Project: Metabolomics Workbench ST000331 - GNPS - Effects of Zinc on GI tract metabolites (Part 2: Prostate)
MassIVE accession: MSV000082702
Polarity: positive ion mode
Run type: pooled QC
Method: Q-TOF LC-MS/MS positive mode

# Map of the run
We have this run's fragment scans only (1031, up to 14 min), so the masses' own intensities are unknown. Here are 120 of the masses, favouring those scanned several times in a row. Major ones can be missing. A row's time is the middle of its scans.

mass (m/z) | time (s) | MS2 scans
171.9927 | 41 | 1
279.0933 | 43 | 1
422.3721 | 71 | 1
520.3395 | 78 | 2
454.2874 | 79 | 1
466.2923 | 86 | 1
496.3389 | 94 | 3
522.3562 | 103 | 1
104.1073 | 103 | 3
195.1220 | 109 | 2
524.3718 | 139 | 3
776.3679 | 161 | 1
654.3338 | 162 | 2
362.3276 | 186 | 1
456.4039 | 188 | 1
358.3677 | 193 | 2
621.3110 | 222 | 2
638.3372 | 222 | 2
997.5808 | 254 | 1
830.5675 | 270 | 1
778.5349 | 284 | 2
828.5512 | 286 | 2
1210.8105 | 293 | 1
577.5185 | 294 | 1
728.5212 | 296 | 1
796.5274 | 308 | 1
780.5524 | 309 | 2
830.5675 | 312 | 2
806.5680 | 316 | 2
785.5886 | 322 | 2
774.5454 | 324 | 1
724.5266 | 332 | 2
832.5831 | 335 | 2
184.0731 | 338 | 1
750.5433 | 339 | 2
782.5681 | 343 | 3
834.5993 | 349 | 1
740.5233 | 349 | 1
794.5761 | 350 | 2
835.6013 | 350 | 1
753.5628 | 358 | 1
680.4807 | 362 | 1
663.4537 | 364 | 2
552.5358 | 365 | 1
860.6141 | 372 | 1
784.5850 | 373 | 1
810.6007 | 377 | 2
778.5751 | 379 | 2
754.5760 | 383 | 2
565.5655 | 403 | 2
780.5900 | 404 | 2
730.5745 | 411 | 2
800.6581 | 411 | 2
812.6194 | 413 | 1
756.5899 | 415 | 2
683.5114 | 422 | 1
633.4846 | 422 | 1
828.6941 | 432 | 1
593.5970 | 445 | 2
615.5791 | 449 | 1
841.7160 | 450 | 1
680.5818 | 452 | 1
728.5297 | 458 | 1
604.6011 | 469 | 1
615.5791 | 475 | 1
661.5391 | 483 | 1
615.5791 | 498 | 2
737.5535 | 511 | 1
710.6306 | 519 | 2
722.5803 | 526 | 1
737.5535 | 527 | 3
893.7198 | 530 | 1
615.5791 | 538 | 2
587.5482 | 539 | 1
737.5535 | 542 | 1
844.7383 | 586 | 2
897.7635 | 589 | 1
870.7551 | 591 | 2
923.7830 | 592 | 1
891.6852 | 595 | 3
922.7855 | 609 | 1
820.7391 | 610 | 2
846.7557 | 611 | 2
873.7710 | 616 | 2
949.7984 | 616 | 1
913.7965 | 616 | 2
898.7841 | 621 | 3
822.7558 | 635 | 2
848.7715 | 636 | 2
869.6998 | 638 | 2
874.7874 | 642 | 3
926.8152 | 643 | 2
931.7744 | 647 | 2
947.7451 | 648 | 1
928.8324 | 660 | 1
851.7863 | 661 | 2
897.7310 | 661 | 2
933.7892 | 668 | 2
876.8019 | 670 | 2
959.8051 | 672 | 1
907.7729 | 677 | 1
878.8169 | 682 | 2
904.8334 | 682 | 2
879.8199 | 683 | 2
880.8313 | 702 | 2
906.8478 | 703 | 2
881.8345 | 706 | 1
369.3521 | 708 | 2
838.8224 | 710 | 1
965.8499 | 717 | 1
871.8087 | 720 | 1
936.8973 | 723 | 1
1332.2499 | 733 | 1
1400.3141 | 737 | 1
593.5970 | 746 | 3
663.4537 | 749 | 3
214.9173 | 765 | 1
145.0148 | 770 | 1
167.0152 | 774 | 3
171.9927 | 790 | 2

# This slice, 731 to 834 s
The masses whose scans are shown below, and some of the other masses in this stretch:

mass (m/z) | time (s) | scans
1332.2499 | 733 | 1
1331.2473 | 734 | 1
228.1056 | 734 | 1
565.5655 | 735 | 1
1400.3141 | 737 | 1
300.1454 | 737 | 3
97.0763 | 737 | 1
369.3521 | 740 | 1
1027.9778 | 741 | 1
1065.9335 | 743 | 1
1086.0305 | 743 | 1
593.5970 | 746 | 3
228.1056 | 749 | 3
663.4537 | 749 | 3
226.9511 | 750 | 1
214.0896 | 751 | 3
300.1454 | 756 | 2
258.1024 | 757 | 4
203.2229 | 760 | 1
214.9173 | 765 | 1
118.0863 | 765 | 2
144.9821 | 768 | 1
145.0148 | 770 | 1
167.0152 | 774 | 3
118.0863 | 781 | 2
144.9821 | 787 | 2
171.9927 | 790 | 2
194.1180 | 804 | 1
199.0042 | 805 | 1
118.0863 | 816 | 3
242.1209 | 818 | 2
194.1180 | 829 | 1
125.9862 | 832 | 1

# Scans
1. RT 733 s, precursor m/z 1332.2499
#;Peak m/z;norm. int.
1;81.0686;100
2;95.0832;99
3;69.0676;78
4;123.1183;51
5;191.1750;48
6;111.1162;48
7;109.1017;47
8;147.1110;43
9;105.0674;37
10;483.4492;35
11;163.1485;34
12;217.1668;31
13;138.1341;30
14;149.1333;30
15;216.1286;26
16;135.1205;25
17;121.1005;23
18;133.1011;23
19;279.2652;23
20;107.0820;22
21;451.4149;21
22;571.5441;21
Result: Formula: undetermined. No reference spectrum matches.

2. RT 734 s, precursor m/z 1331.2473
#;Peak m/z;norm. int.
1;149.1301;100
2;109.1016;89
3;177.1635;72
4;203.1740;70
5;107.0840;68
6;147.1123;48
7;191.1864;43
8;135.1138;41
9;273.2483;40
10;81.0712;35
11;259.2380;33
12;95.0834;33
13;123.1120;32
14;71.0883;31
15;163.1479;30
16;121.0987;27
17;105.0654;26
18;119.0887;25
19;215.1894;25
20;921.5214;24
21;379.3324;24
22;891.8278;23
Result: Formula: undetermined. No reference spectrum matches.

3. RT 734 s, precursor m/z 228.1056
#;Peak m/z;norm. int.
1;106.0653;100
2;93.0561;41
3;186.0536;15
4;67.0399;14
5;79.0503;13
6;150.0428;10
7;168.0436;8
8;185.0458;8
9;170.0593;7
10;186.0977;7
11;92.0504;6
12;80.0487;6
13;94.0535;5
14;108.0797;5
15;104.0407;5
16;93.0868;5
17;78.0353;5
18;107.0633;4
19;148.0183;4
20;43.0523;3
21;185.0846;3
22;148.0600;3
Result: Tentative composition C11H18NO2S+. This spectrum alone may not be enough to confirm it.
Assigned peaks:
106.0653 = C7H8N+
92.0504 = C6H6N+
80.0487 = C5H6N+

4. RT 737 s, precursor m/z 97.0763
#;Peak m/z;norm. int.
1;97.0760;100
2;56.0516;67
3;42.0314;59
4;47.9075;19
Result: Tentative composition C5H9N2+. Some main peaks are unassigned, so the spectrum may be mixed.

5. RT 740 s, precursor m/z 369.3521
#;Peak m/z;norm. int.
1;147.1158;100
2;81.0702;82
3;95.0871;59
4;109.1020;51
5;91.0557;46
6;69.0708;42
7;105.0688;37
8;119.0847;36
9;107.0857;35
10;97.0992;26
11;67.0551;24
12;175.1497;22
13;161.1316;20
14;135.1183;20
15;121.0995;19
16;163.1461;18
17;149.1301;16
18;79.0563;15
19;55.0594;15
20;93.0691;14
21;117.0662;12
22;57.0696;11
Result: Formula: undetermined. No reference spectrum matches.

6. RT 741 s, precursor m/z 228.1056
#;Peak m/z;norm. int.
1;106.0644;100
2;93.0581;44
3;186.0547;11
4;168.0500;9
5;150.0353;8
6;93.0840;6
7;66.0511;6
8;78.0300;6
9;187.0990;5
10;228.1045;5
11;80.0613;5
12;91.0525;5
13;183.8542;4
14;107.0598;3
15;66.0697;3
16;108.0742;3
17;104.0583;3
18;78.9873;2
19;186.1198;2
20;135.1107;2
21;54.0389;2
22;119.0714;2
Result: Tentative composition C11H18NO2S+. This spectrum alone may not be enough to confirm it.
Assigned peaks:
228.1045 = C11H18NO2S+ (precursor)
106.0644 = C7H8N+
93.0581 = C6H7N+•

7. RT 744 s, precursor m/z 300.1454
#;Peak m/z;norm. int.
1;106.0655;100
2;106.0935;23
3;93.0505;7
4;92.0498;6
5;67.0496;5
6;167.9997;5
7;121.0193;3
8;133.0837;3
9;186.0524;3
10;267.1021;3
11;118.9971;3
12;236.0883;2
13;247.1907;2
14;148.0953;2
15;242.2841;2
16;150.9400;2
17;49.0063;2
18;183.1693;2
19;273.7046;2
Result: Ranked ion formulas (unconfirmed): C14H22NO6+ 0.20. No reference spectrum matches.

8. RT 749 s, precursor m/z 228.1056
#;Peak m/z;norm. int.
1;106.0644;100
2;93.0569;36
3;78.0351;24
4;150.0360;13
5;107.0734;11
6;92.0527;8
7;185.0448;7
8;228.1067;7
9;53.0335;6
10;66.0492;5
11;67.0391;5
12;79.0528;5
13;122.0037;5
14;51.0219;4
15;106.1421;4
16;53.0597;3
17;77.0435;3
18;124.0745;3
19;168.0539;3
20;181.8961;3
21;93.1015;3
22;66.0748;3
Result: Tentative composition C11H18NO2S+. This spectrum alone may not be enough to confirm it.
Assigned peaks:
228.1067 = C11H18NO2S+ (precursor)
107.0734 = C7H9N+•
106.0644 = C7H8N+
93.0569 = C6H7N+•
92.0527 = C3H10NS+

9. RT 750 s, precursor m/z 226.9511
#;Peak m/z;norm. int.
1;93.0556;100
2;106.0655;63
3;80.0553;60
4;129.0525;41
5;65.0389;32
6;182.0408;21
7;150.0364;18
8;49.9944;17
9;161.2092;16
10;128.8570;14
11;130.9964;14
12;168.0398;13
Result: Formula: undetermined. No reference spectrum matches.

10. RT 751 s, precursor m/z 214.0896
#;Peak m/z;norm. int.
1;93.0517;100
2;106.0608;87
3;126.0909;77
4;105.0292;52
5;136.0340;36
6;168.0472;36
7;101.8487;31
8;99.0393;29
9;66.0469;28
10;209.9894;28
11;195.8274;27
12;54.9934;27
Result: Ion formula C10H16NO2S+; adduct and structure open. A better scan would help confirm this. Some main peaks are unassigned, so the spectrum may be mixed.

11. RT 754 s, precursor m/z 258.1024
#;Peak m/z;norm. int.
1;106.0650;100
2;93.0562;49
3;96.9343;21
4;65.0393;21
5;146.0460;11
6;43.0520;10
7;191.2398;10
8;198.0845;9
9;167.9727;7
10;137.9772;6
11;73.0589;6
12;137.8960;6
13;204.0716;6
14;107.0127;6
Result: Formula: undetermined. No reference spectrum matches.

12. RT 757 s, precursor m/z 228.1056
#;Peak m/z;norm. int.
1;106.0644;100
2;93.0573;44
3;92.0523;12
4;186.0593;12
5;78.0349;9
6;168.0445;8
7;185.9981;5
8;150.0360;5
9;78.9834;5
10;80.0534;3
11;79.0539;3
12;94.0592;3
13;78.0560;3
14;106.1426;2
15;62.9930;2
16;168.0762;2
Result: Tentative composition C11H18NO2S+. This spectrum alone may not be enough to confirm it.
Assigned peaks:
186.0593 = C8H12NO2S+ loss of C3H6
106.0644 = C7H8N+
93.0573 = C6H7N+•
92.0523 = C3H10NS+

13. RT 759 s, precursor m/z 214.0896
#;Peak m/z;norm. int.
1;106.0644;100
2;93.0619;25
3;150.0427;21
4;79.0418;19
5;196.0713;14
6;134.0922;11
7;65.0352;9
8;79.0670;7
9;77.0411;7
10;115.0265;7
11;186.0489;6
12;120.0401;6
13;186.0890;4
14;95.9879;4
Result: C10H16NO2S+; most likely C10H15NO2S as [M+H]+. No structure assigned.
Assigned peaks:
106.0644 = C7H8N+
79.0418 = C5H5N+•
77.0411 = C3H9S+

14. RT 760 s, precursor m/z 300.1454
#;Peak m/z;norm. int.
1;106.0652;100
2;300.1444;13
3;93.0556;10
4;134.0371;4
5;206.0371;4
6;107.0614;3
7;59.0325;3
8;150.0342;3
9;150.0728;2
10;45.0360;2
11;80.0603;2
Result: Ranked ion formulas (unconfirmed): C14H22NO6+ 0.36. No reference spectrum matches.

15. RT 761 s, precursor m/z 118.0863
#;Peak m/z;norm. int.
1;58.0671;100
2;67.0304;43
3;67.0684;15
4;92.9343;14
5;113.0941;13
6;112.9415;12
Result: Ion formula C5H12NO2+; adduct and structure open. A better scan would help confirm this. Some main peaks are unassigned, so the spectrum may be mixed.

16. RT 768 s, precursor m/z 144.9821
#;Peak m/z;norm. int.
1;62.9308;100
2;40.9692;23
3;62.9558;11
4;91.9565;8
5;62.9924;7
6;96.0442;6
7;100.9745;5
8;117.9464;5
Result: Reads as inorganic or metal-containing ion.

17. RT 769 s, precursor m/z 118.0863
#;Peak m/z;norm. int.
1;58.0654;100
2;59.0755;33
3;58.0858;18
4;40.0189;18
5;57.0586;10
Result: Ion formula C5H12NO2+; adduct and structure open.
Assigned peaks:
58.0654 = C3H8N+ loss of C2H4O2
40.0189 = C2H2N+

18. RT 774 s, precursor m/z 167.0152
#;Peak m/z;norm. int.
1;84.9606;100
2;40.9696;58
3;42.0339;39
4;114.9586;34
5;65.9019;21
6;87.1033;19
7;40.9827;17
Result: Reads as inorganic or metal-containing ion.

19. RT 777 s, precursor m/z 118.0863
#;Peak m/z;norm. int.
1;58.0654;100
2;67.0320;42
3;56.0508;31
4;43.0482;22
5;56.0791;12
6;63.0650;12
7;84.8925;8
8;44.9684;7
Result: Tentative composition C5H12NO2+.

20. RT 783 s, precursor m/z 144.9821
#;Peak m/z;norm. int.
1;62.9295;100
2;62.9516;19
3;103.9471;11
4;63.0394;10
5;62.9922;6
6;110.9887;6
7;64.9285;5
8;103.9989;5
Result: Reads as inorganic or metal-containing ion. A better scan would help confirm this.

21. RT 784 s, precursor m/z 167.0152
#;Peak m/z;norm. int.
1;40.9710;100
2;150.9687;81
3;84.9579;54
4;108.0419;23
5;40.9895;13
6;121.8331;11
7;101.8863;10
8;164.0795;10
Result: Reads as inorganic or metal-containing ion.

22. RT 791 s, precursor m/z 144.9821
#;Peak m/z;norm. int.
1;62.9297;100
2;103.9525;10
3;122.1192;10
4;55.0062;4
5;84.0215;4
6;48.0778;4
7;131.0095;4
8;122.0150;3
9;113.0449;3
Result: Reads as inorganic or metal-containing ion.

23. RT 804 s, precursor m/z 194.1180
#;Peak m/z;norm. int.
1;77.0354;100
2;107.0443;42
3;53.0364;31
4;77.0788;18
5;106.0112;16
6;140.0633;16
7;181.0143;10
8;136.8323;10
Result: Tentative composition C11H16NO2+. Some main peaks are unassigned, so the spectrum may be mixed.

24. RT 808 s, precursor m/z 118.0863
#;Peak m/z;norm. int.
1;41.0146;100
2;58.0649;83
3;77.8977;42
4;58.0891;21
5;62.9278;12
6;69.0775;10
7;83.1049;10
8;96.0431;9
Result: Precursor loses C2H4O2 to 58.0649. Formula: undetermined. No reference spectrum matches.

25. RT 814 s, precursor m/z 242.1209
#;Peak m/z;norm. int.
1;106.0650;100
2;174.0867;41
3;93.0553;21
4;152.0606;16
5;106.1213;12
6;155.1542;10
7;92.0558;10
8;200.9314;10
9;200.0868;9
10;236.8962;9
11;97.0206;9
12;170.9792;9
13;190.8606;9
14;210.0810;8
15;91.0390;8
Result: Formula: undetermined. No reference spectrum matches.

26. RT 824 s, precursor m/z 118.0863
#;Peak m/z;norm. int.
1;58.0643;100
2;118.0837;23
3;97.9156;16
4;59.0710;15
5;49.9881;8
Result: Tentative composition C5H12NO2+.
Assigned peaks:
58.0643 = C3H8N+ loss of C2H4O2

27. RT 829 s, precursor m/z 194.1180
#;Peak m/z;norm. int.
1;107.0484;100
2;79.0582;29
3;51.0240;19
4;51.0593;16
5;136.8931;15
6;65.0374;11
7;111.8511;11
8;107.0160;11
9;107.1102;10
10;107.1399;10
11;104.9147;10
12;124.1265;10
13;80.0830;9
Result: Ion formula C11H16NO2+; adduct and structure open.

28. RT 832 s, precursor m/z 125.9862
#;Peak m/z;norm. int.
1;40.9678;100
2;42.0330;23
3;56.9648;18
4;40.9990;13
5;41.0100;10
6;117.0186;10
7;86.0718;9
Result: Reads as inorganic or metal-containing ion.

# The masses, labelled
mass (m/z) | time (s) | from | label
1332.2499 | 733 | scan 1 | unknown
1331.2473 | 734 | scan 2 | unknown
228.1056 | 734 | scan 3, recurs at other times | tentatively C11H18NO2S+ (perhaps background, or a peak's tail)
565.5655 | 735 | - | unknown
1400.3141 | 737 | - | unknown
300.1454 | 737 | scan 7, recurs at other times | unknown (perhaps background, or a peak's tail)
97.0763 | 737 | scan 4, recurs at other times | tentatively C5H9N2+ (the spectrum may be mixed) (perhaps background, or a peak's tail)
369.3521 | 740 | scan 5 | unknown
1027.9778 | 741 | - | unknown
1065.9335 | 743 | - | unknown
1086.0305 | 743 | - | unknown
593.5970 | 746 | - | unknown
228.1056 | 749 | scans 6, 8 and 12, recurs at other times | tentatively C11H18NO2S+ (perhaps background, or a peak's tail)
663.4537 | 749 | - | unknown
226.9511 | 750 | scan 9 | unknown
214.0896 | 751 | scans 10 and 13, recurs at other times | probably C10H15NO2S [M+H]+ (perhaps background, or a peak's tail)
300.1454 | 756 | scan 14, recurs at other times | unknown (perhaps background, or a peak's tail)
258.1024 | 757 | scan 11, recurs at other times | unknown (perhaps background, or a peak's tail)
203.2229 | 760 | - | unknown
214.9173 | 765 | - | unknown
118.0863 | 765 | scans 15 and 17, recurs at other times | probably C5H12NO2+ (the spectrum may be mixed) (perhaps background, or a peak's tail)
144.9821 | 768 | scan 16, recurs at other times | probably an inorganic or metal-containing ion (perhaps background, or a peak's tail)
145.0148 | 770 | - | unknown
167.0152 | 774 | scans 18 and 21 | probably an inorganic or metal-containing ion
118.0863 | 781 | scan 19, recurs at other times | tentatively C5H12NO2+ (perhaps background, or a peak's tail)
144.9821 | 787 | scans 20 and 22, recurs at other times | probably an inorganic or metal-containing ion (perhaps background, or a peak's tail)
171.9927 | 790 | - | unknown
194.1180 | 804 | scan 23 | tentatively C11H16NO2+ (the spectrum may be mixed)
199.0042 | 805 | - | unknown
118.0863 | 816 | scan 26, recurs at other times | tentatively C5H12NO2+ (perhaps background, or a peak's tail)
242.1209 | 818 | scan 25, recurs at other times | unknown (perhaps background, or a peak's tail)
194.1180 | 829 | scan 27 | probably C11H16NO2+
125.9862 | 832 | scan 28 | probably an inorganic or metal-containing ion